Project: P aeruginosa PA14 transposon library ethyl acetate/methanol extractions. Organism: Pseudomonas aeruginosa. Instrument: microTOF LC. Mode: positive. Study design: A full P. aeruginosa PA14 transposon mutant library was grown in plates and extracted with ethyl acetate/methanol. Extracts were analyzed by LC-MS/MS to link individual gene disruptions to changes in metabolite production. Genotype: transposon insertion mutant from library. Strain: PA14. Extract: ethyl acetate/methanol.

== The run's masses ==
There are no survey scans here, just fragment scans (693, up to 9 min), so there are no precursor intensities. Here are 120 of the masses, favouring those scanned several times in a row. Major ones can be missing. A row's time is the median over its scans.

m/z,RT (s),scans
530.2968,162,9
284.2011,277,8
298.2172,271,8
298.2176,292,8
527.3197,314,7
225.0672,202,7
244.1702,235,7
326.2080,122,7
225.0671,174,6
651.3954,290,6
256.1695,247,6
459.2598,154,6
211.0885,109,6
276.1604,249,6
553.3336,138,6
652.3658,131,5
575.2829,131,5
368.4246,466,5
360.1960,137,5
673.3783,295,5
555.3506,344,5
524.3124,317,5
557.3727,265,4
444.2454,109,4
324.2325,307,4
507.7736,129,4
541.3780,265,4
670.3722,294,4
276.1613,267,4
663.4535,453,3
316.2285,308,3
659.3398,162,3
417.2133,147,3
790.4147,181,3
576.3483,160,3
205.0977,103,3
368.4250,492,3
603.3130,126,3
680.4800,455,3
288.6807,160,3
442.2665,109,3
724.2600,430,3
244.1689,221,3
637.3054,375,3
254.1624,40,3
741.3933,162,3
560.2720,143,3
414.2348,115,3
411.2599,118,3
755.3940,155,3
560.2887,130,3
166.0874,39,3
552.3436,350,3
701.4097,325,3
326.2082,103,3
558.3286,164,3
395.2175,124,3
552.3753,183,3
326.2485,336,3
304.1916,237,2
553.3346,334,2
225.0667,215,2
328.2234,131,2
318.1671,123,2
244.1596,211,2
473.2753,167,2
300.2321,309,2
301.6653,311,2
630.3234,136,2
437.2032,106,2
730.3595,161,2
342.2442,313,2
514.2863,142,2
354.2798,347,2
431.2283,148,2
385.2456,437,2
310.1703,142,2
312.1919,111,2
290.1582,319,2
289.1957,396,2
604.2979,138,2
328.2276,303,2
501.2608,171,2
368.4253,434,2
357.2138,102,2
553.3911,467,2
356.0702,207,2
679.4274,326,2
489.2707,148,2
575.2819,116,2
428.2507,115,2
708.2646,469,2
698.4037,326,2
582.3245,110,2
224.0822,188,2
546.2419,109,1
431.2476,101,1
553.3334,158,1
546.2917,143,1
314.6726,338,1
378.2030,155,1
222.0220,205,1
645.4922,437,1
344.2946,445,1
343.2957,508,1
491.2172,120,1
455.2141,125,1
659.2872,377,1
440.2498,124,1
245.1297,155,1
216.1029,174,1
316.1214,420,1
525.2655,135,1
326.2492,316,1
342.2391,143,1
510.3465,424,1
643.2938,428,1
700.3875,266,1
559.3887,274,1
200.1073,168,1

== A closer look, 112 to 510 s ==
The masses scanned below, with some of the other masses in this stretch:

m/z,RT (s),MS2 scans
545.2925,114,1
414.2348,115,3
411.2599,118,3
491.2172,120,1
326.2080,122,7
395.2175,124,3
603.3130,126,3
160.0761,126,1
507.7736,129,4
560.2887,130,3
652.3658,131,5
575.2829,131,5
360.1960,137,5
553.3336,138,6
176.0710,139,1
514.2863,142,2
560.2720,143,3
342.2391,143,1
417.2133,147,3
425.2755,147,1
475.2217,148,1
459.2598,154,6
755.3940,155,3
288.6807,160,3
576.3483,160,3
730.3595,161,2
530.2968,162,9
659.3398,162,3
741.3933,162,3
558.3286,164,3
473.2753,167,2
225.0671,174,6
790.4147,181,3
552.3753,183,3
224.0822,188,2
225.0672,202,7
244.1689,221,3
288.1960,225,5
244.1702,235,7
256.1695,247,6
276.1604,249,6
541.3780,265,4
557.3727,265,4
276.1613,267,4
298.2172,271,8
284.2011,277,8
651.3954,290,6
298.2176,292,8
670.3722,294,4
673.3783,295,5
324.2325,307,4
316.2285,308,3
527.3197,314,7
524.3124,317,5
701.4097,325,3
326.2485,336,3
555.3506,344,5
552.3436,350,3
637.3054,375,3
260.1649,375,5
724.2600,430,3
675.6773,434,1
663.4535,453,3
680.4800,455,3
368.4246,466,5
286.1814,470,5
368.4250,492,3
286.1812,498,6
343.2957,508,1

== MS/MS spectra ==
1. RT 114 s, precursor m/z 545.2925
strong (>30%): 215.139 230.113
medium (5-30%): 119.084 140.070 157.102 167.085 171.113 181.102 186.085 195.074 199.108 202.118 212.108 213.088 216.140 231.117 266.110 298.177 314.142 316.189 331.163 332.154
C23H41N6O9+; most likely C23H40N6O9 as [M+H]+. No structure assigned. Class: Carboxylic acids and derivatives.
Ranked candidates for C23H40N6O9 [M+H]+:
CC(C)C(NC(=O)C1CCCN1C(=O)C(NC(=O)C(CCC(N)=O)NC(=O)C(N)C(C)O)C(C)O)C(=O)O (in silico) 0.22
not listed 0.78
Peaks:
331.163: C13H23N4O6+
314.142: C11H24NO9+
230.113: C9H16N3O4+
215.139: C10H19N2O3+
212.108: C14H14NO+
202.118: C8H16N3O3+
199.108: C9H15N2O3+
181.102: C14H13+
171.113: C8H15N2O2+
167.085: C13H11+
157.102: C12H13+
140.070: C7H10NO2+

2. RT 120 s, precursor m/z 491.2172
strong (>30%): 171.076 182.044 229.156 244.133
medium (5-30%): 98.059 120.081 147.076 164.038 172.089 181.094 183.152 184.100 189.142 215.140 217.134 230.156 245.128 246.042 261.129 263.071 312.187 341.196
C20H35N4O8S+; most likely C20H34N4O8S as [M+H]+. No structure assigned. Class: Polypeptides.
Peaks:
245.128: C14H17N2O2+
244.133: C15H18NO2+
229.156: C11H21N2O3+
217.134: C13H17N2O+
189.142: C9H21N2S+
182.044: C8H8NO4+
181.094: C4H13N4O4+
172.089: C7H14N3S+
171.076: C7H11N2O3+
164.038: C5H10NO3S+
147.076: C5H11N2O3+
120.081: C8H10N+
98.059: C5H8NO+

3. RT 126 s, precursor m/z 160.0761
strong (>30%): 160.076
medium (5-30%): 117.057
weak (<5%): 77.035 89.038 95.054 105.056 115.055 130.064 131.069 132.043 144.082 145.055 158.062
C10H10NO+; most likely C10H9NO as [M+H]+. No structure assigned.
Ranked candidates:
1-methyl-2-quinolinone, Cn1c(=O)ccc2ccccc21 as [M+H]+ 0.36
1-methylquinolin-1-ium-8-ol, C[n+]1cccc2cccc(O)c21 as [M]+ 0.06
4-methylquinolin-8-ol, Cc1ccnc2c(O)cccc12 as [M+H]+ 0.04
not listed 0.54
Peaks:
160.076: C10H10NO+ (precursor)
132.043: C8H6NO+ (loss of C2H4)
130.064: C9H8N+ (loss of CH2O)
115.055: C9H7+ (loss of CH3NO)
89.038: C7H5+ (loss of C3H5NO)

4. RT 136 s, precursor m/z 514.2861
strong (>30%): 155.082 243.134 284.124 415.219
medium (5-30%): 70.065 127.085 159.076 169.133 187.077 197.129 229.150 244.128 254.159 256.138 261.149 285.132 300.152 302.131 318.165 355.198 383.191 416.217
C23H40N5O8+; most likely C23H39N5O8 as [M+H]+. No structure assigned.
Peaks:
415.219: C18H31N4O7+ (loss of C5H9NO)
383.191: C17H27N4O6+
284.124: C12H18N3O5+
261.149: C16H21O3+
243.134: C11H19N2O4+
197.129: C10H17N2O2+
187.077: C12H11O2+
169.133: C9H17N2O+
159.076: C6H11N2O3+
155.082: C7H11N2O2+
70.065: C4H8N+

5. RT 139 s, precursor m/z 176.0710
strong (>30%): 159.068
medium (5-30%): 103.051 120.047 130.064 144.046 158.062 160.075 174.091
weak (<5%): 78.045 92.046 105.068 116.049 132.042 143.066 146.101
C10H10NO2+; most likely C10H9NO2 as [M+H]+. No structure assigned.
Ranked candidates for C10H9NO2 [M+H]+:
Cc1cc(O)c2ccccc2[n+]1[O-] (in silico) 0.17
not listed 0.83
Peaks:
158.062: C10H8NO+ (loss of H2O)
144.046: C9H6NO+ (loss of CH4O)
130.064: C9H8N+ (loss of CH2O2)
116.049: C8H6N+ (loss of C2H4O2)

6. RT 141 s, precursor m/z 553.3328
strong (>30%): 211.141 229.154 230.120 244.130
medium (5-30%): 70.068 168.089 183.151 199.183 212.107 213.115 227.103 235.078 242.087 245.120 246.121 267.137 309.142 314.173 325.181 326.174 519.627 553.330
C26H45N6O7+; most likely C26H44N6O7 as [M+H]+. No structure assigned.
Ranked candidates for C26H44N6O7 [M+H]+:
CC(C)CC(N)C(=O)N1CCCC1C(=O)NC(C(=O)N1CCCC1C(=O)NC(CCC(N)=O)C(=O)O)C(C)C 0.48
CCC(C)C(N)C(=O)N1CCCC1C(=O)NC(C(=O)N1CCCC1C(=O)NC(CCC(N)=O)C(=O)O)C(C)C (in silico) 0.06
not listed 0.46
Peaks:
553.330: C26H45N6O7+ (precursor)
326.174: C15H24N3O5+
325.181: C10H25N6O6+
244.130: C10H18N3O4+
242.087: C8H12N5O4+
230.120: C14H16NO2+
229.154: C11H21N2O3+
212.107: C14H14NO+
211.141: C6H19N4O4+
199.183: C11H23N2O+
183.151: C10H19N2O+

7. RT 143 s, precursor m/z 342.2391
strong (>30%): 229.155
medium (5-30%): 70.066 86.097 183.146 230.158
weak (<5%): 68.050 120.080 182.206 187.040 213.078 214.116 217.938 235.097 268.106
diprotin A, CCC(C)C(N)C(=O)N1CCCC1C(=O)NC(C(=O)O)C(C)CC or a close isomer (C17H31N3O4, [M+H]+). Class: Carboxylic acids and derivatives.
Ranked candidates for C17H31N3O4 [M+H]+:
diprotin A, CCC(C)C(N)C(=O)N1CCCC1C(=O)NC(C(=O)O)C(C)CC 0.14
Leu-Pro-Ile, CCC(C)C(NC(=O)C1CCCN1C(=O)C(N)CC(C)C)C(=O)O 0.04
Ile-Pro-Leu, CCC(C)C(N)C(=O)N1CCCC1C(=O)NC(CC(C)C)C(=O)O 0.04
not listed 0.78
Peaks:
229.155: C11H21N2O3+
120.080: C8H10N+
86.097: C5H12N+
70.066: C4H8N+

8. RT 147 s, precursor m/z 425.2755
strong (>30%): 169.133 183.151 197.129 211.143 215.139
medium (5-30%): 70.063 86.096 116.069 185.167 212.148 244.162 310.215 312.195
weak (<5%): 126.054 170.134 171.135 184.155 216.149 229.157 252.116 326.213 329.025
C21H37N4O5+; most likely C21H36N4O5 as [M+H]+. No structure assigned.
Ranked candidates for C21H36N4O5 [M+H]+:
CC(C)CC(N)C(=O)N1CCCC1C(=O)NC(C(=O)N1CCCC1C(=O)O)C(C)C (in silico) 0.14
CCC(C)C(N)C(=O)N1CCCC1C(=O)NC(C(=O)N1CCCC1C(=O)O)C(C)C (in silico) 0.04
not listed 0.82
Peaks:
216.149: C13H18N3+
215.139: C10H19N2O3+
211.143: C11H19N2O2+
197.129: C10H17N2O2+
183.151: C10H19N2O+
169.133: C9H17N2O+
126.054: C6H8NO2+
86.096: C5H12N+

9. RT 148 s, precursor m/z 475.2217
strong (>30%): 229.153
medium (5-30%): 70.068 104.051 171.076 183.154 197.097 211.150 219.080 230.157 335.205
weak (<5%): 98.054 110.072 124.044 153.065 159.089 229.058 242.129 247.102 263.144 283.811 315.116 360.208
C20H35N4O7S+; most likely C20H34N4O7S as [M+H]+. No structure assigned.
Ranked candidates for C20H34N4O7S [M+H]+:
CCC(C)C(NC(=O)C1CCCN1C(=O)C(CCSC)NC(=O)C(N)CC(=O)O)C(=O)O (in silico) 0.09
CSCCC(NC(=O)C(N)CC(=O)O)C(=O)N1CCCC1C(=O)NC(CC(C)C)C(=O)O (in silico) 0.03
not listed 0.88
Peaks:
229.153: C11H21N2O3+
171.076: C7H11N2O3+
153.065: C7H9N2O2+
124.044: C3H10NO2S+
110.072: C5H8N3+

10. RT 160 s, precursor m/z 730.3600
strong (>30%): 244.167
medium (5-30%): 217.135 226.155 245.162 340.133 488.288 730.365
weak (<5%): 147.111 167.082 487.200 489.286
C35H52N7O8S+; most likely C35H51N7O8S as [M+H]+. No structure assigned. Class: Polypeptides.
Ranked candidates for C35H51N7O8S [M+H]+:
CSCCC(NC(=O)C1CCC(=O)N1)C(=O)N1CCCC1C(=O)NC(Cc1ccccc1)C(=O)N1CCCC1C(=O)NC(CCCCN)C(=O)O (in silico) 0.22
not listed 0.78
Peaks:
730.365: C35H52N7O8S+ (precursor)
226.155: C11H20N3O2+
167.082: C8H11N2O2+

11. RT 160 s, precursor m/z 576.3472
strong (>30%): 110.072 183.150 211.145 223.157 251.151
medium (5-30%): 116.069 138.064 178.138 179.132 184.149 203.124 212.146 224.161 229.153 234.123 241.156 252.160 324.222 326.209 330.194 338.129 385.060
C28H46N7O6+; most likely C28H45N7O6 as [M+H]+. No structure assigned. Class: Polypeptides.
Ranked candidates for C28H45N7O6 [M+H]+:
CC(C)CC(NC(=O)C1CCCN1C(=O)C(CC(C)C)NC(=O)C(N)Cc1cnc[nH]1)C(=O)N1CCCC1C(=O)O 0.13
CCC(C)C(NC(=O)C1CCCN1C(=O)C(NC(=O)C(N)Cc1cnc[nH]1)C(C)CC)C(=O)N1CCCC1C(=O)O (in silico) 0.04
CCC(C)C(NC(=O)C(N)Cc1cnc[nH]1)C(=O)N1CCCC1C(=O)NC(CC(C)C)C(=O)N1CCCC1C(=O)O (in silico) 0.03
not listed 0.80
Peaks:
234.123: C12H16N3O2+
229.153: C11H21N2O3+
211.145: C11H19N2O2+
203.124: C6H15N6O2+
183.150: C10H19N2O+
110.072: C5H8N3+

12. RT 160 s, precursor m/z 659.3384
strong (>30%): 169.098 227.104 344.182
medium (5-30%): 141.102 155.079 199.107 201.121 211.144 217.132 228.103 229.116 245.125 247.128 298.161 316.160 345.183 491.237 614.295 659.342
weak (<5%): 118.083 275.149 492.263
C32H47N6O9+; most likely C32H46N6O9 as [M+H]+. No structure assigned. Class: Carboxylic acids and derivatives.
Ranked candidates for C32H46N6O9 [M+H]+:
CC(N)C(=O)N1CCCC1C(=O)NC(Cc1ccccc1)C(=O)N1CCCC1C(=O)NC(CCC(=O)O)C(=O)NC(C(=O)O)C(C)C (in silico) 0.23
not listed 0.77
Peaks:
659.342: C32H47N6O9+ (precursor)
245.125: C9H17N4O4+
228.103: C14H14NO2+
211.144: C11H19N2O2+
199.107: C9H15N2O3+
169.098: C8H13N2O2+
141.102: C7H13N2O+

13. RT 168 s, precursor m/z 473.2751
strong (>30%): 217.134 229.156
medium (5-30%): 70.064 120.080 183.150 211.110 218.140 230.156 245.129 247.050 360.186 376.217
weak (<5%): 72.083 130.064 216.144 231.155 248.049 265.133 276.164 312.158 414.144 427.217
C25H37N4O5+; most likely C25H36N4O5 as [M+H]+. No structure assigned. Class: Polypeptides.
Ranked candidates for C25H36N4O5 [M+H]+:
CCC(C)C(NC(=O)C1CCCN1C(=O)C(Cc1ccccc1)NC(=O)C1CCCN1)C(=O)O (in silico) 0.19
CC(C)CC(NC(=O)C1CCCN1C(=O)C(Cc1ccccc1)NC(=O)C1CCCN1)C(=O)O (in silico) 0.03
not listed 0.78
Peaks:
245.129: C14H17N2O2+
217.134: C13H17N2O+
183.150: C10H19N2O+
130.064: C9H8N+
120.080: C8H10N+
72.083: C4H10N+
70.064: C4H8N+

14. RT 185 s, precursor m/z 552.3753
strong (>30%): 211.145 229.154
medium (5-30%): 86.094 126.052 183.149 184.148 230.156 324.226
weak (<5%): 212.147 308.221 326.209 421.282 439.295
C28H50N5O6+; most likely C28H49N5O6 as [M+H]+. No structure assigned.
Ranked candidates for C28H49N5O6 [M+H]+:
CC(C)CC(N)C(=O)N1CCCC1C(=O)NC(CC(C)C)C(=O)N1CCCC1C(=O)NC(CC(C)C)C(=O)O 0.33
CCC(C)C(N)C(=O)N1CCCC1C(=O)NC(C(=O)N1CCCC1C(=O)NC(C(=O)O)C(C)CC)C(C)CC (in silico) 0.10
not listed 0.57
Peaks:
229.154: C11H21N2O3+
211.145: C11H19N2O2+
183.149: C10H19N2O+

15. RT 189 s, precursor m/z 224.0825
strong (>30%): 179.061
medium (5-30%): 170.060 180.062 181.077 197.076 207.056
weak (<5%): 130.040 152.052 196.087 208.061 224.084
Best structure, with high confidence: phenazine-1-carboxamide, NC(=O)c1cccc2nc3ccccc3nc12 (C13H9N3O, [M+H]+). Class: Diazanaphthalenes.
Ranked candidates for C13H9N3O [M+H]+:
phenazine-1-carboxamide, NC(=O)c1cccc2nc3ccccc3nc12 0.95
not listed 0.05
Peaks:
224.084: C13H10N3O+ (precursor)
207.056: C13H7N2O+ (loss of NH3)
196.087: C12H10N3+ (loss of CO)
181.077: C12H9N2+ (loss of HNCO)
179.061: C12H7N2+ (loss of CH3NO)
170.060: C11H8NO+ (loss of C2H2N2)
130.040: C7H4N3+ (loss of C6H6O)

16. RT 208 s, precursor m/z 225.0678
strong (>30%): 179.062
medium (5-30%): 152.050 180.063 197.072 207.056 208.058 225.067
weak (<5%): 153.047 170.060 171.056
Best structure, with high confidence: phenazine-1-carboxylic acid, O=C(O)c1cccc2nc3ccccc3nc12 (C13H8N2O2, [M+H]+). Class: Diazanaphthalenes.
Ranked candidates for C13H8N2O2 [M+H]+:
phenazine-1-carboxylic acid, O=C(O)c1cccc2nc3ccccc3nc12 0.96
not listed 0.04
Peaks:
225.067: C13H9N2O2+ (precursor)
207.056: C13H7N2O+ (loss of H2O)
197.072: C12H9N2O+ (loss of CO)
179.062: C12H7N2+ (loss of CH2O2)
152.050: C11H6N+ (loss of C2H3NO2)

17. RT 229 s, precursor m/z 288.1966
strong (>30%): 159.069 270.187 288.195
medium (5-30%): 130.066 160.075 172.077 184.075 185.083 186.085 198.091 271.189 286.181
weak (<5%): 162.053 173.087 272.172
Composition C18H26NO2+; not identified further. Class: Quinolines and derivatives.
Peaks:
288.195: C18H26NO2+ (precursor)
270.187: C18H24NO+ (loss of H2O)
172.077: C11H10NO+
160.075: C10H10NO+
130.066: C9H8N+

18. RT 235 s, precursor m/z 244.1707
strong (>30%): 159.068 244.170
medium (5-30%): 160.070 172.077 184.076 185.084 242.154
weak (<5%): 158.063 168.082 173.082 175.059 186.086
Best structure, with high confidence: HHQ, CCCCCCCc1cc(=O)c2ccccc2[nH]1 (C16H21NO, [M+H]+). Class: Quinolines and derivatives.
Ranked candidates for C16H21NO [M+H]+:
HHQ, CCCCCCCc1cc(=O)c2ccccc2[nH]1 0.96
not listed 0.04
Peaks:
244.170: C16H22NO+ (precursor)
172.077: C11H10NO+ (piece *CCc1cc(=O)c2ccccc2[nH]1)

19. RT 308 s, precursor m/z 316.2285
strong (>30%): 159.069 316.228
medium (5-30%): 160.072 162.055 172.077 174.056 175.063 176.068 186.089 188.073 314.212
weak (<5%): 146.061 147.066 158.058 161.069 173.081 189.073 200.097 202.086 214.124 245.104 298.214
C20H30NO2+; most likely C20H29NO2 as [M+H]+. No structure assigned. Class: Quinolines and derivatives.
Ranked candidates for C20H29NO2 [M+H]+:
1-hydroxy-2-undecylquinolin-4-one, CCCCCCCCCCCc1cc(=O)c2ccccc2n1O 0.46
3-hydroxy-2-undecyl-1H-quinolin-4-one, CCCCCCCCCCCc1[nH]c2ccccc2c(=O)c1O 0.06
2-decyl-1-hydroxy-3-methylquinolin-4-one, CCCCCCCCCCc1c(C)c(=O)c2ccccc2n1O 0.04
not listed 0.44
Peaks:
316.228: C20H30NO2+ (precursor)
298.214: C20H28NO+ (loss of H2O)
214.124: C14H16NO+
202.086: C12H12NO2+
174.056: C10H8NO2+
172.077: C11H10NO+
162.055: C9H8NO2+
146.061: C9H8NO+

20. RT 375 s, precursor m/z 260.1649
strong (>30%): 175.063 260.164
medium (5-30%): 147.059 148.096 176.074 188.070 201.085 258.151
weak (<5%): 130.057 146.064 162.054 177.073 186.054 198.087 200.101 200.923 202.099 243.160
C16H22NO2+; most likely C16H21NO2 as [M+H]+. No structure assigned. Class: Quinolines and derivatives.
Ranked candidates for C16H21NO2 [M+H]+:
2-heptyl-3-hydroxy-4(1H)-Quinolone, CCCCCCCc1nc2ccccc2c(O)c1O 0.16
not listed 0.84
Peaks:
260.164: C16H22NO2+ (precursor)
188.070: C11H10NO2+ (loss of C5H12)
162.054: C9H8NO2+ (loss of C7H14)

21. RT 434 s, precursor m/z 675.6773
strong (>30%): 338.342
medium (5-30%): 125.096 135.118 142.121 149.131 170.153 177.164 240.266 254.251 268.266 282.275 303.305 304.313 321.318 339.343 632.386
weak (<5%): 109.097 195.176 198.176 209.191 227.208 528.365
Composition C44H87N2O2+; not identified further. Class: Fatty Acyls.
Peaks:
338.342: C22H44NO+
321.318: C22H41O+
303.305: C22H39+
268.266: C17H34NO+
209.191: C14H25O+
195.176: C13H23O+
177.164: C13H21+
170.153: C10H20NO+
149.131: C11H17+
142.121: C8H16NO+
135.118: C10H15+
125.096: C8H13O+

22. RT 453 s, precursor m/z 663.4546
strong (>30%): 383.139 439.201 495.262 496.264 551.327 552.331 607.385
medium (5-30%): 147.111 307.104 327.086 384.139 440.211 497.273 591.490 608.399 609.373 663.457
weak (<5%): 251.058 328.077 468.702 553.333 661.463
[M+H]+ of C42H63O4P, probably Tris(2,4-di-tert-butylphenyl)phosphate, CC(C)(C)c1ccc(OP(=O)(Oc2ccc(C(C)(C)C)cc2C(C)(C)C)Oc2ccc(C(C)(C)C)cc2C(C)(C)C)c(C(C)(C)C)c1. Class: Organic phosphoric acids and derivatives.
Ranked candidates for C42H63O4P [M+H]+:
Tris(2,4-di-tert-butylphenyl)phosphate, CC(C)(C)c1ccc(OP(=O)(Oc2ccc(C(C)(C)C)cc2C(C)(C)C)Oc2ccc(C(C)(C)C)cc2C(C)(C)C)c(C(C)(C)C)c1 0.83
not listed 0.17
Peaks:
663.457: C42H64O4P+ (precursor)
607.385: C38H56O4P+ (loss of C4H8)
551.327: C34H48O4P+
495.262: C30H40O4P+
439.201: C26H32O4P+
383.139: C22H24O4P+

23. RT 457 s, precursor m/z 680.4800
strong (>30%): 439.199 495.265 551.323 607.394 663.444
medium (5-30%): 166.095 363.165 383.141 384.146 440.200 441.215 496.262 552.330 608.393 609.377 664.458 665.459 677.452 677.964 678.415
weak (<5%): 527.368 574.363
Elutes with scan 22, and the two masses fit one molecule, C42H63O4P, as [M+H]+ there and [M+NH4]+ here. The ion is then C42H67NO4P+.
Peaks:
608.393: C37H55NO4P+ (loss of C5H12)
607.394: C38H56O4P+ (loss of C4H11N)
551.323: C34H48O4P+
527.368: C33H52O3P+
496.262: C29H39NO4P+
495.265: C30H40O4P+
441.215: C26H34O4P+
439.199: C26H32O4P+
383.141: C22H24O4P+

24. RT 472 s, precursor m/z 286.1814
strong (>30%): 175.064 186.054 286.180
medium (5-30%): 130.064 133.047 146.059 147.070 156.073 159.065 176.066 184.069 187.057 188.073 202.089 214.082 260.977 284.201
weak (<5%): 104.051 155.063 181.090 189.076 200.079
C18H24NO2+; most likely C18H23NO2 as [M+H]+. No structure assigned. Class: Quinolines and derivatives.
Peaks:
286.180: C18H24NO2+ (precursor)
188.073: C11H10NO2+ (loss of C7H14)
186.054: C11H8NO2+
146.059: C9H8NO+
130.064: C9H8N+
104.051: C7H6N+

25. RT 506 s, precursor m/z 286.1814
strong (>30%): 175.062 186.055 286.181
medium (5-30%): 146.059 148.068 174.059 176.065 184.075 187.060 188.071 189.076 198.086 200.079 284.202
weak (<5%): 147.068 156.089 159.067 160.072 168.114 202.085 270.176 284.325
C18H24NO2+; most likely C18H23NO2 as [M+H]+. No structure assigned. Class: Quinolines and derivatives.
Peaks:
286.181: C18H24NO2+ (precursor)
202.085: C12H12NO2+ (loss of C6H12)
188.071: C11H10NO2+ (loss of C7H14)
186.055: C11H8NO2+
184.075: C12H10NO+
146.059: C9H8NO+

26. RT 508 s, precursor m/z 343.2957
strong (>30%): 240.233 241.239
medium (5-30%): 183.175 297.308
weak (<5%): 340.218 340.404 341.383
Composition C19H39N2O3+; not identified further. Class: Carboxylic acids and derivatives.
Peaks:
240.233: C15H30NO+
183.175: C12H23O+

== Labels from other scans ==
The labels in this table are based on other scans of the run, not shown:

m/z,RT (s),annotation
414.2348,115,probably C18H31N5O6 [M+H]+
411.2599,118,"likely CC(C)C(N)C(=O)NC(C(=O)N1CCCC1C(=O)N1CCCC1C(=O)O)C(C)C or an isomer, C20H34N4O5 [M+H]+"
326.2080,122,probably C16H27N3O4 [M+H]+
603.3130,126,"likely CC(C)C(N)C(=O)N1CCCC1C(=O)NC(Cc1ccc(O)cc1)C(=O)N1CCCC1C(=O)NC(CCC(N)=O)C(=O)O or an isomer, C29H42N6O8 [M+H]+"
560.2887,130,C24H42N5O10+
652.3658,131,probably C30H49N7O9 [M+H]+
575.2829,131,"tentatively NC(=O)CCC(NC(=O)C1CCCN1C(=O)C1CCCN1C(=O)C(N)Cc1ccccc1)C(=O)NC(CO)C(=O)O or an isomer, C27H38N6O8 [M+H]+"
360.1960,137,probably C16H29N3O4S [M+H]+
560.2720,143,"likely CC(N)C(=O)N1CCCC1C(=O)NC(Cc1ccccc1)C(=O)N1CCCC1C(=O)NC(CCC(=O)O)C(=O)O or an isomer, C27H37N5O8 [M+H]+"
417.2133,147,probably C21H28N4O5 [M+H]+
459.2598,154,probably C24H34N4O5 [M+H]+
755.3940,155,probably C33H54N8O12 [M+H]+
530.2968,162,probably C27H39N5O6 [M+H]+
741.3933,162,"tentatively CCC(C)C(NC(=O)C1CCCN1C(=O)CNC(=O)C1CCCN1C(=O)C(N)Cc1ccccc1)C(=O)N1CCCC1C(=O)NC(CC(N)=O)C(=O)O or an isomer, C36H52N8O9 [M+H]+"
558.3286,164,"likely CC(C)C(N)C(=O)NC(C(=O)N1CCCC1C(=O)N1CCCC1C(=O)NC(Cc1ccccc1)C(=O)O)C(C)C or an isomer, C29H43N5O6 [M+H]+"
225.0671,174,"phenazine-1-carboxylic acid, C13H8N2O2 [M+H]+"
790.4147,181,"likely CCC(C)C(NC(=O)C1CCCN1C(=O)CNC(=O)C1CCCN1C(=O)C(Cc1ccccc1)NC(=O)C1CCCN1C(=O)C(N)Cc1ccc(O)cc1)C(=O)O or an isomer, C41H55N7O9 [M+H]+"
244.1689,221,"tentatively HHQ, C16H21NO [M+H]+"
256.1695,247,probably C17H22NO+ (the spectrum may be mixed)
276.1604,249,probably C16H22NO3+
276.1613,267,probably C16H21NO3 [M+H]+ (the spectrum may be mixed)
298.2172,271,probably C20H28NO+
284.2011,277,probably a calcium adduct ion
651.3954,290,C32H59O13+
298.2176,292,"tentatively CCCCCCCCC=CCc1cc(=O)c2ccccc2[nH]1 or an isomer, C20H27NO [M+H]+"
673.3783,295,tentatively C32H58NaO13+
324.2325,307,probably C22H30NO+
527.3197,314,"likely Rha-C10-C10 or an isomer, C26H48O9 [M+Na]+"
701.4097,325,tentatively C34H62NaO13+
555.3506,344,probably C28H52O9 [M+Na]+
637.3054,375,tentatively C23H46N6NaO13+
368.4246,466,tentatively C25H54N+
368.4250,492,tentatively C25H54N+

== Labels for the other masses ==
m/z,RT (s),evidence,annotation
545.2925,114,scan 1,probably C23H40N6O9 [M+H]+
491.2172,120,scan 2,probably C20H34N4O8S [M+H]+
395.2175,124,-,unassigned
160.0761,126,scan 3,probably C10H9NO [M+H]+
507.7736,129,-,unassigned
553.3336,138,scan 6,probably C26H44N6O7 [M+H]+
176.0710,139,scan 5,probably C10H9NO2 [M+H]+
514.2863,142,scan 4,probably C23H39N5O8 [M+H]+
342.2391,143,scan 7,"diprotin A or an isomer, C17H31N3O4 [M+H]+"
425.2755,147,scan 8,probably C21H36N4O5 [M+H]+
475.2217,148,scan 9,probably C20H34N4O7S [M+H]+
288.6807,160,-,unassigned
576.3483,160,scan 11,probably C28H45N7O6 [M+H]+
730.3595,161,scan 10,probably C35H51N7O8S [M+H]+
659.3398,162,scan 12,probably C32H46N6O9 [M+H]+
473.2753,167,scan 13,probably C25H36N4O5 [M+H]+
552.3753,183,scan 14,probably C28H49N5O6 [M+H]+
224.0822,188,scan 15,"phenazine-1-carboxamide, C13H9N3O [M+H]+"
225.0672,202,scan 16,"phenazine-1-carboxylic acid, C13H8N2O2 [M+H]+"
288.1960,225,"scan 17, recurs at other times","C18H26NO2+ (perhaps background, or a peak's tail)"
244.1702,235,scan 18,"HHQ, C16H21NO [M+H]+"
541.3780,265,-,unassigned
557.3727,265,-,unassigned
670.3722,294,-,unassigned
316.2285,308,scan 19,probably C20H29NO2 [M+H]+
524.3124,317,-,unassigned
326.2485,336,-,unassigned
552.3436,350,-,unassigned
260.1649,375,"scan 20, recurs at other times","probably C16H21NO2 [M+H]+ (perhaps background, or a peak's tail)"
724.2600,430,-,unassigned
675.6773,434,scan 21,C44H87N2O2+
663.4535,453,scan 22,"likely Tris(2,4-di-tert-butylphenyl)phosphate, C42H63O4P [M+H]+, usually a lab contaminant"
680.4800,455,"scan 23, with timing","probably [M+NH4]+ of the molecule that gives 663.4535 (likely Tris(2,4-di-tert-butylphenyl)phosphate), usually a lab contaminant"
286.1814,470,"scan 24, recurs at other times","probably C18H23NO2 [M+H]+ (perhaps background, or a peak's tail)"
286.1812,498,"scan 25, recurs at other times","probably C18H23NO2 [M+H]+ (perhaps background, or a peak's tail)"
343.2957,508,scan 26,C19H39N2O3+

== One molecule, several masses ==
- At 453 s, 2 masses probably come from one molecule, likely Tris(2,4-di-tert-butylphenyl)phosphate (C42H63O4P), usually a lab contaminant: 663.4535 [M+H]+ and 680.4800 [M+NH4]+.